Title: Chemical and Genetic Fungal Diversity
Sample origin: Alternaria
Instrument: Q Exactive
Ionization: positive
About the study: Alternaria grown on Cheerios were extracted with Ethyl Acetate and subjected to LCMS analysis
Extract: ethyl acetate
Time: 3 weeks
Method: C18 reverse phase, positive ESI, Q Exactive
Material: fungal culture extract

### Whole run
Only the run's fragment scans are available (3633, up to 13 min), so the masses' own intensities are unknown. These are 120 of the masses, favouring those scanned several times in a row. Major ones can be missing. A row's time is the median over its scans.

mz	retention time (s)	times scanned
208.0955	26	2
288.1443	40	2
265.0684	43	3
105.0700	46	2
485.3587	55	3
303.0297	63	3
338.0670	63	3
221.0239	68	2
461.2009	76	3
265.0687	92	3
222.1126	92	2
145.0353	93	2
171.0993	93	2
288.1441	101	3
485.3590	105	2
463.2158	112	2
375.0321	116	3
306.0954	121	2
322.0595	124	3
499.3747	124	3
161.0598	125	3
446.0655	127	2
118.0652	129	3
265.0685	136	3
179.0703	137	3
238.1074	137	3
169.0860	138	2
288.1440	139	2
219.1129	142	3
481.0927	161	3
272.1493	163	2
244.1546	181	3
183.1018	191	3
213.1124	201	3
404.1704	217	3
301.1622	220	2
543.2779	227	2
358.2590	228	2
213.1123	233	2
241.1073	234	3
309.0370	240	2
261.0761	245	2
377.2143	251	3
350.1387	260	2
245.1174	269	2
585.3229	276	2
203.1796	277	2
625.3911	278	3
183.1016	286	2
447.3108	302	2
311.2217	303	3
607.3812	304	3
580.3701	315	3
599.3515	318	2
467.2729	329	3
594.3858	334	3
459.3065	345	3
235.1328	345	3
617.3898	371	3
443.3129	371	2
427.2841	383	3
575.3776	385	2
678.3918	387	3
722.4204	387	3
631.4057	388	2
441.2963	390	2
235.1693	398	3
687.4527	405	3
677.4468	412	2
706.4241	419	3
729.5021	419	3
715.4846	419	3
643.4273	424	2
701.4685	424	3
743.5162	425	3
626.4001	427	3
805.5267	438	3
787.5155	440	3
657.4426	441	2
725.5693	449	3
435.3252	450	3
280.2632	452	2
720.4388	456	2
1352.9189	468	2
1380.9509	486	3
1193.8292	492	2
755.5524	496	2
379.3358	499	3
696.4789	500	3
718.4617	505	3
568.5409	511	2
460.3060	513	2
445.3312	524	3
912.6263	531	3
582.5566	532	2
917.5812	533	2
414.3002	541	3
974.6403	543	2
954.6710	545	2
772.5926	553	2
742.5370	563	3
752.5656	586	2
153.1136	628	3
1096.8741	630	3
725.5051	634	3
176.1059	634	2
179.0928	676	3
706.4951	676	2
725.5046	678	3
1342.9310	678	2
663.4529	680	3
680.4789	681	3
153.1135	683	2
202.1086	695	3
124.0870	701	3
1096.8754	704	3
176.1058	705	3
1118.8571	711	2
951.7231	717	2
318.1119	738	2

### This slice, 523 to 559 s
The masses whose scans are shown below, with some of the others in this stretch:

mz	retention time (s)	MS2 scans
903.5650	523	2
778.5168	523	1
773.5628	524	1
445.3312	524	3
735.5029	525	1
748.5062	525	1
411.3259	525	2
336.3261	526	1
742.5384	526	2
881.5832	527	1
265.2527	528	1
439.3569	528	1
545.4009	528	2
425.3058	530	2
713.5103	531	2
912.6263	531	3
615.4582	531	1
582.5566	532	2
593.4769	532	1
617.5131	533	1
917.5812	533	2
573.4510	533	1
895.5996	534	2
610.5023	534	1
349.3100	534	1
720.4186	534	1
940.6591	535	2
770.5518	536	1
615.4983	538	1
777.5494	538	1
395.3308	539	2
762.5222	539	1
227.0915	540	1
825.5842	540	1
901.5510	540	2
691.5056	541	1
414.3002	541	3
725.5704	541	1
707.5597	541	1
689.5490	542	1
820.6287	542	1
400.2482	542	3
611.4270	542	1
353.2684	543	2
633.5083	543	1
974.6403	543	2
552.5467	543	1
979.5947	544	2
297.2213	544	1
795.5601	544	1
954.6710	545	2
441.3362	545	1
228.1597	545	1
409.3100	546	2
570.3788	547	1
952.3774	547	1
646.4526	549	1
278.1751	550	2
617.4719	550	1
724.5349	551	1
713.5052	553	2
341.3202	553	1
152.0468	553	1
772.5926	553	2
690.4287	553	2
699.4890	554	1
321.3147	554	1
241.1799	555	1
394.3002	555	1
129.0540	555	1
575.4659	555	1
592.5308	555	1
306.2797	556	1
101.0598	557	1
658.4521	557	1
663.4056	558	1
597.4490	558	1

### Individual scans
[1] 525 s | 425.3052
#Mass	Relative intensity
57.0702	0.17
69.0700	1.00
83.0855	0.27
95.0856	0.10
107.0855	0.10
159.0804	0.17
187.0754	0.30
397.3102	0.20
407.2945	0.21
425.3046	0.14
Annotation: Composition C28H41O3+; not identified further.
Fragment ions: 57.0702 C4H9+ | 69.0700 C5H9+ | 83.0855 C6H11+ | 95.0856 C7H11+ | 107.0855 C8H11+ | 159.0804 C11H11O+ | 187.0754 C12H11O2+ | 397.3102 C27H41O2+ | 407.2945 C28H39O2+ | 425.3046 C28H41O3+ (precursor)

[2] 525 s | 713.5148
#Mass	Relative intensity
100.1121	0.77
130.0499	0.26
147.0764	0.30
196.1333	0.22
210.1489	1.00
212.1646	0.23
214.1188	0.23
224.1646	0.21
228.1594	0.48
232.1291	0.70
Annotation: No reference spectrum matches. No formula scored well. By mass alone: 147.0764 C5H11N2O3+, 130.0499 C5H8NO3+, 100.1121 C6H14N+.

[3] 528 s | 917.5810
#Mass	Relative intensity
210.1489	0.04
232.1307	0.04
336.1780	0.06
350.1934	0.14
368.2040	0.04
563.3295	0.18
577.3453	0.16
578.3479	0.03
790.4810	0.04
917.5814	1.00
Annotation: [M+Na]+ of C47H82N4O12; a weak lead is CC(C)CC1C(=O)OC(C(C)C)C(=O)N(C)C(CC(C)C)C(=O)OC(C(C)C)C(=O)N(C)C(C(C)C)C(=O)OC(C(C)C)C(=O)N(C)C(CC(C)C)C(=O)OC(C(C)C)C(=O)N1C or something close to it.
Fragment ions: 210.1489 C12H20NO2+ | 232.1307 C12H19NNaO2+ | 790.4810 C40H69N3NaO11+ | 917.5814 C47H82N4NaO12+ (precursor)
Chance of each structure for C47H82N4O12 [M+Na]+: 15% CC(C)CC1C(=O)OC(C(C)C)C(=O)N(C)C(CC(C)C)C(=O)OC(C(C)C)C(=O)N(C)C(C(C)C)C(=O)OC(C(C)C)C(=O)N(C)C(CC(C)C)C(=O)OC(C(C)C)C(=O)N1C | 85% other

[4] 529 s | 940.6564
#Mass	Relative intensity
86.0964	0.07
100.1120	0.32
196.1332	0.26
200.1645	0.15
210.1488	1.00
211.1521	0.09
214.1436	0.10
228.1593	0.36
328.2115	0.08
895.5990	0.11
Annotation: Ion C49H90N5O12+, likely [M+NH4]+ of C49H86N4O12; structure open. Likely class: Peptidomimetics.
Fragment ions: 86.0964 C5H12N+ | 100.1120 C6H14N+ | 196.1332 C11H18NO2+ | 200.1645 C11H22NO2+ | 210.1488 C12H20NO2+ | 214.1436 C11H20NO3+ | 228.1593 C12H22NO3+ | 328.2115 C17H30NO5+ | 895.5990 C47H83N4O12+

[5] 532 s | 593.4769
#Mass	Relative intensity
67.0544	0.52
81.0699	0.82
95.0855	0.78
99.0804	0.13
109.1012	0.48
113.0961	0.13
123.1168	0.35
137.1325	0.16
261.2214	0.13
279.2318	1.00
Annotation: Composition C36H65O6+; not identified further.
Fragment ions: 67.0544 C5H7+ | 81.0699 C6H9+ | 95.0855 C7H11+ | 99.0804 C6H11O+ | 109.1012 C8H13+ | 113.0961 C7H13O+ | 123.1168 C9H15+ | 137.1325 C10H17+ | 261.2214 C18H29O+ | 279.2318 C18H31O2+

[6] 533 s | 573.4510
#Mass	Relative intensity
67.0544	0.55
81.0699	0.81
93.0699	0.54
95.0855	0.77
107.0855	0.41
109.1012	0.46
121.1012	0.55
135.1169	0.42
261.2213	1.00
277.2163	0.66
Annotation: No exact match. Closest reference: a known compound, CC(=O)OC(C)(C)C1CCC(C)(C2CCC3(C)C2CCC2C4(C)CCC(O)C(C)(C)C4CCC23C)O1 ([M+H]+ 503.4095), shifted by +70.0419 (+C4H6O). Ion C36H61O5+, neutral C36H60O5. The scaffold is a hypothesis.
Fragment ions: 67.0544 C5H7+ | 81.0699 C6H9+ | 93.0699 C7H9+ | 95.0855 C7H11+ | 107.0855 C8H11+ | 109.1012 C8H13+ | 121.1012 C9H13+ | 135.1169 C10H15+ | 261.2213 C18H29O+ | 277.2163 C18H29O2+

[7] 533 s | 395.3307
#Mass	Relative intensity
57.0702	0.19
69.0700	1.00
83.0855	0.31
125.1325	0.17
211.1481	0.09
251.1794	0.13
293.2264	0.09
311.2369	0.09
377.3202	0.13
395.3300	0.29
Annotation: Composition C28H43O+; not identified further. Likely class: Steroids and steroid derivatives.
Fragment ions: 57.0702 C4H9+ | 69.0700 C5H9+ | 83.0855 C6H11+ | 125.1325 C9H17+ | 211.1481 C16H19+ | 251.1794 C19H23+ | 293.2264 C22H29+ | 311.2369 C22H31O+ | 377.3202 C28H41+ | 395.3300 C28H43O+ (precursor)

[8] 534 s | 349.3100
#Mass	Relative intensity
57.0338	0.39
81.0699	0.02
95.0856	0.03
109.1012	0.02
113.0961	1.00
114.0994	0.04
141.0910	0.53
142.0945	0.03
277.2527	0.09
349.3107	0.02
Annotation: Best ion formula, uncertain: C23H41O2+.
Fragment ions: 57.0338 C3H5O+ | 113.0961 C7H13O+ | 141.0910 C8H13O2+ | 277.2527 C19H33O+ | 349.3107 C23H41O2+ (precursor)

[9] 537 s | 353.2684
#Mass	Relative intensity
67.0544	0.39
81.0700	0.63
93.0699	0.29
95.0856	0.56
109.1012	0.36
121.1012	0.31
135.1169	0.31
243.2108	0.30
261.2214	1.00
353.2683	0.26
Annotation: Composition C21H37O4+; not identified further. Likely class: Fatty Acyls.
Fragment ions: 67.0544 C5H7+ | 81.0700 C6H9+ | 93.0699 C7H9+ | 95.0856 C7H11+ | 109.1012 C8H13+ | 121.1012 C9H13+ | 135.1169 C10H15+ | 243.2108 C18H27+ | 261.2214 C18H29O+ | 353.2683 C21H37O4+ (precursor)

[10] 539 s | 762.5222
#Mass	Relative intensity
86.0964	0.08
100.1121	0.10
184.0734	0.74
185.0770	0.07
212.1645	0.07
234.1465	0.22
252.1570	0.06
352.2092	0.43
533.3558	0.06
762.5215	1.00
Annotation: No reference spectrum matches. No formula scored well. By mass alone: 100.1121 C6H14N+, 86.0964 C5H12N+.

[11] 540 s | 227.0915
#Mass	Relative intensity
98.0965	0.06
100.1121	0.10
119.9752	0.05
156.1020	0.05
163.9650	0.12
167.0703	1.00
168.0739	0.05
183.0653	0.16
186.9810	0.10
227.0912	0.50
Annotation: Ion C11H15O5+, likely [M+H]+ of C11H14O5; structure open.
Fragment ions: 167.0703 C9H11O3+ | 183.0653 C9H11O4+ | 227.0912 C11H15O5+ (precursor)

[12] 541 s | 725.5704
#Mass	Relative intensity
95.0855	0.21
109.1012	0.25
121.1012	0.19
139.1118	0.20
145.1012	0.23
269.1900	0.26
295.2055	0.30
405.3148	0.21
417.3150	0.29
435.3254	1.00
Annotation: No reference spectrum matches. Candidate ion formulas, none certain: C46H77O6+, score 0.67. If right, neutral C46H76O6, [M+H]+. Under C46H77O6+: fragments: 435.3254 C30H43O2+, 405.3148 C29H41O+, 295.2055 C21H27O+, 269.1900 C19H25O+, 145.1012 C11H13+, 139.1118 C9H15O+, 121.1012 C9H13+, 109.1012 C8H13+, 95.0855 C7H11+.

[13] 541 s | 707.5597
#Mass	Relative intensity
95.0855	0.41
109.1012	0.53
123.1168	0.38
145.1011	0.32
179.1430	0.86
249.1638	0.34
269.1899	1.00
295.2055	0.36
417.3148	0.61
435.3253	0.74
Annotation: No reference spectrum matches. Candidate ion formulas, none certain: C46H75O5+, score 0.69. If right, neutral C46H74O5, [M+H]+. Under C46H75O5+: assigned ions: 435.3253 C30H43O2+, 417.3148 C30H41O+, 295.2055 C21H27O+, 269.1899 C19H25O+, 249.1638 C19H21+, 179.1430 C12H19O+, 145.1011 C11H13+, 123.1168 C9H15+, 109.1012 C8H13+, 95.0855 C7H11+.

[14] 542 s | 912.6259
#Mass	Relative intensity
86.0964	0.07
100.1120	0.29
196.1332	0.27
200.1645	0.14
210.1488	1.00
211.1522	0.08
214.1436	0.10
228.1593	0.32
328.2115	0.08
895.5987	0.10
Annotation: This mass peaks at the same time as that of scan 3, and together they fit one molecule, C47H82N4O12, as [M+Na]+ there and [M+NH4]+ here. [M+NH4]+ of C47H82N4O12; a weak lead is CC(C)CC1C(=O)OC(C(C)C)C(=O)N(C)C(CC(C)C)C(=O)OC(C(C)C)C(=O)N(C)C(C(C)C)C(=O)OC(C(C)C)C(=O)N(C)C(CC(C)C)C(=O)OC(C(C)C)C(=O)N1C or something close to it. Likely class: Peptidomimetics.
Fragment ions: 86.0964 C5H12N+ | 100.1120 C6H14N+ | 196.1332 C11H18NO2+ | 200.1645 C11H22NO2+ | 210.1488 C12H20NO2+ | 214.1436 C11H20NO3+ | 228.1593 C12H22NO3+ | 328.2115 C17H30NO5+ | 895.5987 C47H83N4O12+
Chance of each structure for C47H82N4O12 [M+NH4]+: 18% CC(C)CC1C(=O)OC(C(C)C)C(=O)N(C)C(CC(C)C)C(=O)OC(C(C)C)C(=O)N(C)C(C(C)C)C(=O)OC(C(C)C)C(=O)N(C)C(CC(C)C)C(=O)OC(C(C)C)C(=O)N1C | 82% other

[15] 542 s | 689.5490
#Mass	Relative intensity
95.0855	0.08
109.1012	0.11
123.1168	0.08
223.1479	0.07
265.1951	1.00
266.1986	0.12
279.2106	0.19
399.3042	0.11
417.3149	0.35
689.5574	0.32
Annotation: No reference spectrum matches. Candidate ion formulas, none certain: C46H73O4+, score 0.30; C38H77N2O6S+, score 0.10. By mass alone: 123.1168 C9H15+, 109.1012 C8H13+, 95.0855 C7H11+.

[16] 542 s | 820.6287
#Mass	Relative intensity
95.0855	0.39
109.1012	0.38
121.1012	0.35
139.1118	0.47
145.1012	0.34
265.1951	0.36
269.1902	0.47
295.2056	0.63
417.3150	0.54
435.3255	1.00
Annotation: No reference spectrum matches. No formula scored well. By mass alone: 145.1012 C11H13+, 139.1118 C9H15O+, 121.1012 C9H13+, 109.1012 C8H13+, 95.0855 C7H11+.

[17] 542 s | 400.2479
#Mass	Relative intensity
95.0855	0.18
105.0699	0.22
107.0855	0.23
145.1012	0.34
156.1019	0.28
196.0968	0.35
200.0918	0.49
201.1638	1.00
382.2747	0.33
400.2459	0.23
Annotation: Ion C24H34NO4+, likely [M+H]+ of C24H33NO4; structure open.
Fragment ions: 95.0855 C7H11+ | 105.0699 C8H9+ | 107.0855 C8H11+ | 145.1012 C11H13+ | 156.1019 C8H14NO2+ | 196.0968 C10H14NO3+ | 200.0918 C9H14NO4+ | 201.1638 C15H21+ | 400.2459 C24H34NO4+ (precursor)
Chance of each structure for C24H33NO4 [M+H]+: 17% CC=CC=CC1C=CC2CC(C)CCC2C1(C)C(=O)C1C(=O)NC(C(C)O)C1=O | 7% CC=CC=CC1C=CC2CC(C)CCC2C1(C)C(=O)C1=C(O)C(CO)N(C)C1=O (in silico) | 76% other

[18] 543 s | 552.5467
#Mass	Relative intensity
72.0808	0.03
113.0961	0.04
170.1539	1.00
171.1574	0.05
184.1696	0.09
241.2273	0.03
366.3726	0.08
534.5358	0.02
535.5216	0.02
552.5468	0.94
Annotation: Ion C34H70N3O2+, likely [M+H]+ of C34H69N3O2; structure open. Likely class: Fatty Acyls.
Fragment ions: 113.0961 C7H13O+ | 170.1539 C10H20NO+ | 184.1696 C11H22NO+ | 366.3726 C24H48NO+ | 552.5468 C34H70N3O2+ (precursor)
Chance of each structure for C34H69N3O2 [M+H]+: 12% CCCCCCCCCCCCCCCCCCCC(=O)NCCCCNCCCNC(=O)CCCCCC (in silico) | 88% other

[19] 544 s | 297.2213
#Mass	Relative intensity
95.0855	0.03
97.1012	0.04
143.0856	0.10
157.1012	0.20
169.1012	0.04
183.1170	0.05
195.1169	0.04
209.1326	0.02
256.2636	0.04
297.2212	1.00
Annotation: Ion C21H29O+, likely [M+H]+ of C21H28O; structure open.
Fragment ions: 95.0855 C7H11+ | 97.1012 C7H13+ | 143.0856 C11H11+ | 157.1012 C12H13+ | 169.1012 C13H13+ | 183.1170 C14H15+ | 195.1169 C15H15+ | 209.1326 C16H17+ | 297.2212 C21H29O+ (precursor)

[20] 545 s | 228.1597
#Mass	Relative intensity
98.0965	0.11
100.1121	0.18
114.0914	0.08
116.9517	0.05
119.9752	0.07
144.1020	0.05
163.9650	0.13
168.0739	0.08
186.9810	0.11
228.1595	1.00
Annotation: Best ion formula, uncertain: C12H22NO3+. May be an in-source fragment.

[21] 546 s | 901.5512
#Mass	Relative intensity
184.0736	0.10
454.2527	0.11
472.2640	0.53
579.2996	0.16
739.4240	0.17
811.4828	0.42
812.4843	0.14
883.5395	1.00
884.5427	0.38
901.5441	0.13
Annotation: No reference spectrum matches. No formula scored well. Mass differences fit H2O to 883.5395.

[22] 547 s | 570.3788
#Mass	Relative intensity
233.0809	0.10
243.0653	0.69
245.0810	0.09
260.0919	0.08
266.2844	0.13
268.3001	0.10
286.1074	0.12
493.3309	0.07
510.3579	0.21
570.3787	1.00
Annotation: Best ion formula, uncertain: C34H52NO6+.
Fragment ions: 233.0809 C13H13O4+ | 243.0653 C14H11O4+ | 245.0810 C14H13O4+ | 260.0919 C14H14NO4+ | 266.2844 C18H36N+ | 268.3001 C18H38N+ | 286.1074 C16H16NO4+ | 493.3309 C32H45O4+ | 510.3579 C32H48NO4+ | 570.3787 C34H52NO6+ (precursor)

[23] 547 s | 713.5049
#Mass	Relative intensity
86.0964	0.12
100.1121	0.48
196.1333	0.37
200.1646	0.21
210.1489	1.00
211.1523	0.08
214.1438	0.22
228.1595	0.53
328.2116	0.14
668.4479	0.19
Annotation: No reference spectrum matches. Candidate ion formulas, none certain: C37H69N4O9+, score 0.74. Under C37H69N4O9+: assigned product ions: 668.4479 C35H62N3O9+, 328.2116 C17H30NO5+, 228.1595 C12H22NO3+, 214.1438 C11H20NO3+, 210.1489 C12H20NO2+, 200.1646 C11H22NO2+, 196.1333 C11H18NO2+, 100.1121 C6H14N+, 86.0964 C5H12N+. Mass differences fit C2H7N to 668.4479.

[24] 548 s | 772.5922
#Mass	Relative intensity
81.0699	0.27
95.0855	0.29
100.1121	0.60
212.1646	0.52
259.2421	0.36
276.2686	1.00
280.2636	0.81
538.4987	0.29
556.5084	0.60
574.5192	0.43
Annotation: A weak lead: HexCer 37:2;O4, C43H81NO10, [M+H]+.
Fragment ions: 81.0699 C6H9+ | 95.0855 C7H11+ | 100.1121 C6H14N+ | 212.1646 C12H22NO2+ | 259.2421 C19H31+ | 276.2686 C19H34N+ | 280.2636 C18H34NO+ | 574.5192 C37H68NO3+

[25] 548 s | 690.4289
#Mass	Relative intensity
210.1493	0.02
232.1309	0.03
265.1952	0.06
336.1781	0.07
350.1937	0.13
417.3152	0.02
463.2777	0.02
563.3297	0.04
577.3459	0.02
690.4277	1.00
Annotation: Ion C35H61N3NaO9+, likely [M+Na]+ of C35H61N3O9; structure open.
Fragment ions: 210.1493 C12H20NO2+ | 232.1309 C12H19NNaO2+ | 265.1952 C20H25+ | 463.2777 C23H40N2NaO6+ | 563.3297 C28H48N2NaO8+ | 690.4277 C35H61N3NaO9+ (precursor)

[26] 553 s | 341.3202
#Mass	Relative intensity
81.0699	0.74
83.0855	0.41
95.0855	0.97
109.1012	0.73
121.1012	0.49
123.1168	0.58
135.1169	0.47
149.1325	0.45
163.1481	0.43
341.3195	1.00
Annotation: Composition C25H41+; not identified further.
Fragment ions: 81.0699 C6H9+ | 83.0855 C6H11+ | 95.0855 C7H11+ | 109.1012 C8H13+ | 121.1012 C9H13+ | 123.1168 C9H15+ | 135.1169 C10H15+ | 149.1325 C11H17+ | 163.1481 C12H19+ | 341.3195 C25H41+ (precursor)

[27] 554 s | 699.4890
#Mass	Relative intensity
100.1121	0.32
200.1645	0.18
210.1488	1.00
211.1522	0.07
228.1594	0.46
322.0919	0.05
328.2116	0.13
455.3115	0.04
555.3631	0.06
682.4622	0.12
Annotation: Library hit: Enniatin A; C36H63N3O9; [M+NH4]+; CCC(C)C1C(=O)OC(C(C)C)C(=O)N(C)C(C(C)CC)C(=O)OC(C(C)C)C(=O)N(C)C(C(C)CC)C(=O)OC(C(C)C)C(=O)N1C. Regioisomers cannot be ruled out by MS2.
Fragment ions: 100.1121 C6H14N+ | 200.1645 C11H22NO2+ | 210.1488 C12H20NO2+ | 228.1594 C12H22NO3+ | 328.2116 C17H30NO5+ | 455.3115 C24H43N2O6+ | 555.3631 C29H51N2O8+ | 682.4622 C36H64N3O9+

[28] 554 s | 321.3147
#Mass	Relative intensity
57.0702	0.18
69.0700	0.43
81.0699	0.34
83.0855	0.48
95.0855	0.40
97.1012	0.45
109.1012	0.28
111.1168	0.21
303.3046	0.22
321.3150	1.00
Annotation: Composition C22H41O+; not identified further. Likely class: Fatty Acyls.
Fragment ions: 57.0702 C4H9+ | 69.0700 C5H9+ | 81.0699 C6H9+ | 83.0855 C6H11+ | 95.0855 C7H11+ | 97.1012 C7H13+ | 109.1012 C8H13+ | 111.1168 C8H15+ | 303.3046 C22H39+ | 321.3150 C22H41O+ (precursor)

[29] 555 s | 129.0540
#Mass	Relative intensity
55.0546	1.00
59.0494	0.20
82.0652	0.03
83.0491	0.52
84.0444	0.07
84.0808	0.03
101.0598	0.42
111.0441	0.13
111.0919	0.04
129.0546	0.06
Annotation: Composition C6H9O3+; not identified further. Likely class: Lactones.
Fragment ions: 55.0546 C4H7+ | 59.0494 C3H7O+ | 83.0491 C5H7O+ | 101.0598 C5H9O2+ | 111.0441 C6H7O2+ | 129.0546 C6H9O3+ (precursor)

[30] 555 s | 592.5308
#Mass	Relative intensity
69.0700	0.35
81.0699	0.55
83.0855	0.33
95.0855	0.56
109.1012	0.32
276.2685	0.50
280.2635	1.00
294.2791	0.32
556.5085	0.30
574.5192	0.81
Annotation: Best ion formula, uncertain: C37H70NO4+.
Fragment ions: 69.0700 C5H9+ | 81.0699 C6H9+ | 83.0855 C6H11+ | 95.0855 C7H11+ | 109.1012 C8H13+ | 276.2685 C19H34N+ | 280.2635 C18H34NO+ | 294.2791 C19H36NO+ | 556.5085 C37H66NO2+ | 574.5192 C37H68NO3+

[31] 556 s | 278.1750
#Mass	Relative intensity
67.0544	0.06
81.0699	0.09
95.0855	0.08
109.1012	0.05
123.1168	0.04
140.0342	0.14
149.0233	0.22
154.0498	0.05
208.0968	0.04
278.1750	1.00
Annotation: Ion C16H24NO3+, likely [M+H]+ of C16H23NO3; structure open.
Fragment ions: 67.0544 C5H7+ | 81.0699 C6H9+ | 95.0855 C7H11+ | 109.1012 C8H13+ | 123.1168 C9H15+ | 140.0342 C6H6NO3+ | 149.0233 C8H5O3+ | 154.0498 C7H8NO3+ | 208.0968 C11H14NO3+ | 278.1750 C16H24NO3+ (precursor)

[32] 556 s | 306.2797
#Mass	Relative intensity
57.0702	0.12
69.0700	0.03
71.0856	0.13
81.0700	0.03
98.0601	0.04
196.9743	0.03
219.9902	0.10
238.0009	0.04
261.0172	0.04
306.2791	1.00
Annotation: Composition C20H36NO+; not identified further. May be an in-source fragment.
Fragment ions: 57.0702 C4H9+ | 69.0700 C5H9+ | 71.0856 C5H11+ | 81.0700 C6H9+ | 98.0601 C5H8NO+ | 306.2791 C20H36NO+ (precursor)

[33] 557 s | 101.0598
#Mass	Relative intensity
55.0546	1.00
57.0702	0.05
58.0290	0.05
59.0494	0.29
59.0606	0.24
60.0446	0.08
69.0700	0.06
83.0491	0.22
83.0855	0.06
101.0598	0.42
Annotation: Neutral formula C5H8O2 ([M+H]+); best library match 5-valerolactone, SMILES O=C1CCCCO1. Class: Lactones.
Fragment ions: 55.0546 C4H7+ | 59.0494 C3H7O+ | 83.0491 C5H7O+ | 101.0598 C5H9O2+ (precursor)

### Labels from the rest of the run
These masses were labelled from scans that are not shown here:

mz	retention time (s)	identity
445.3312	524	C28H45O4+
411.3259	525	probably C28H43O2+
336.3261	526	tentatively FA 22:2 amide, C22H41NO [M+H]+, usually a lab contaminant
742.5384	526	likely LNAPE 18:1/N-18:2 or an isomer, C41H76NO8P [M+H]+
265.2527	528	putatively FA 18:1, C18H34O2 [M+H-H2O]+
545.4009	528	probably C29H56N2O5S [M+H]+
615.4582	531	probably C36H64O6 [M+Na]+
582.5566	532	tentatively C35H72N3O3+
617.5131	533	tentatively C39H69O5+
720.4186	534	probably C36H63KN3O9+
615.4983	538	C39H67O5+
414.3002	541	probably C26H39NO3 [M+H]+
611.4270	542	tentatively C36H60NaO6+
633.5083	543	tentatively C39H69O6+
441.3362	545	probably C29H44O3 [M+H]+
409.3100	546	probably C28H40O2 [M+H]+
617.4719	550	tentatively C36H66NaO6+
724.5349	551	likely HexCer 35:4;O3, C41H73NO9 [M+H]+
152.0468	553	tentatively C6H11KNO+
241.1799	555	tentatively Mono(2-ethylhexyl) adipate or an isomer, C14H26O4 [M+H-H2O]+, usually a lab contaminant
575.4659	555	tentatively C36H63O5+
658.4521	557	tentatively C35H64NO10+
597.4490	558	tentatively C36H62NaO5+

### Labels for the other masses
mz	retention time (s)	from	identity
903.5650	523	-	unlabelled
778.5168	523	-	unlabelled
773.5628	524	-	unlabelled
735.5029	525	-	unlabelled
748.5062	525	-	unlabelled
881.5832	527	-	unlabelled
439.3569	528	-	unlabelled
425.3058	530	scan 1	C28H41O3+
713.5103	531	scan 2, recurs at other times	unlabelled (perhaps background, or a peak's tail)
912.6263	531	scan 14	tentatively CC(C)CC1C(=O)OC(C(C)C)C(=O)N(C)C(CC(C)C)C(=O)OC(C(C)C)C(=O)N(C)C(C(C)C)C(=O)OC(C(C)C)C(=O)N(C)C(CC(C)C)C(=O)OC(C(C)C)C(=O)N1C or an isomer, C47H82N4O12 [M+NH4]+
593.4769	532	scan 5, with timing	probably [M+H]+ of the molecule that gives 615.4582 (C36H64O6)
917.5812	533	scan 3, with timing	probably [M+Na]+ of the molecule that gives 912.6263 (C47H82N4O12)
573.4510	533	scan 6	probably C36H60O5 [M+H]+
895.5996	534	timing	probably [M+H]+ of the molecule that gives 912.6263 (C47H82N4O12)
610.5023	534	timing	probably [M+NH4]+ of the molecule that gives 615.4582 (C36H64O6)
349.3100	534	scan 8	tentatively C23H41O2+
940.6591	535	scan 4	probably C49H86N4O12 [M+NH4]+
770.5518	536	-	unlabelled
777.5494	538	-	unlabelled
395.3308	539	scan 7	C28H43O+
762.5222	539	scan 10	unlabelled
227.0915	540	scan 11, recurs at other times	probably C11H14O5 [M+H]+ (perhaps background, or a peak's tail)
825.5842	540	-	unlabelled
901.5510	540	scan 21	unlabelled
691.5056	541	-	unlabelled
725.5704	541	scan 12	unlabelled
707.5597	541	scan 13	unlabelled
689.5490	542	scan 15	unlabelled
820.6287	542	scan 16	unlabelled
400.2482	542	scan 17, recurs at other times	probably C24H33NO4 [M+H]+ (perhaps background, or a peak's tail)
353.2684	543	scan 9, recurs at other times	C21H37O4+ (perhaps background, or a peak's tail)
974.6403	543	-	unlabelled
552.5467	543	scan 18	probably C34H69N3O2 [M+H]+
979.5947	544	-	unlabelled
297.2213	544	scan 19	probably C21H28O [M+H]+
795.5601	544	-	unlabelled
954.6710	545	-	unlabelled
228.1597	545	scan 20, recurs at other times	tentatively C12H22NO3+ (perhaps background, or a peak's tail)
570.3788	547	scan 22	tentatively C34H52NO6+
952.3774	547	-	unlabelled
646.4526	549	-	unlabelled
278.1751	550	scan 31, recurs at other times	probably C16H23NO3 [M+H]+ (perhaps background, or a peak's tail)
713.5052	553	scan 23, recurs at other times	unlabelled (perhaps background, or a peak's tail)
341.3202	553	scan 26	C25H41+
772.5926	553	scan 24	tentatively HexCer 37:2;O4, C43H81NO10 [M+H]+
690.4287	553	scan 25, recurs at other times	probably C35H61N3O9 [M+Na]+ (perhaps background, or a peak's tail)
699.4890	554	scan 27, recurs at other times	putatively Enniatin A or an isomer, C36H63N3O9 [M+NH4]+ (perhaps background, or a peak's tail)
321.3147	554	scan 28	C22H41O+
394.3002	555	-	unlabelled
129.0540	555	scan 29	C6H9O3+
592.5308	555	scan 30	tentatively C37H70NO4+
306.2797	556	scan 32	probably C20H36NO+
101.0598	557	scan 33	putatively 5-valerolactone, C5H8O2 [M+H]+
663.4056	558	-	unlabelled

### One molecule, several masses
- At 531 s, 3 masses probably come from one molecule, tentatively CC(C)CC1C(=O)OC(C(C)C)C(=O)N(C)C(CC(C)C)C(=O)OC(C(C)C)C(=O)N(C)C(C(C)C)C(=O)OC(C(C)C)C(=O)N(C)C(CC(C)C)C(=O)OC(C(C)C)C(=O)N1C or an isomer (C47H82N4O12): 912.6263 [M+NH4]+, 895.5996 [M+H]+ and 917.5812 [M+Na]+.
- At 531 s, 3 masses probably come from one molecule, C36H64O6: 615.4582 [M+Na]+, 593.4769 [M+H]+ and 610.5023 [M+NH4]+.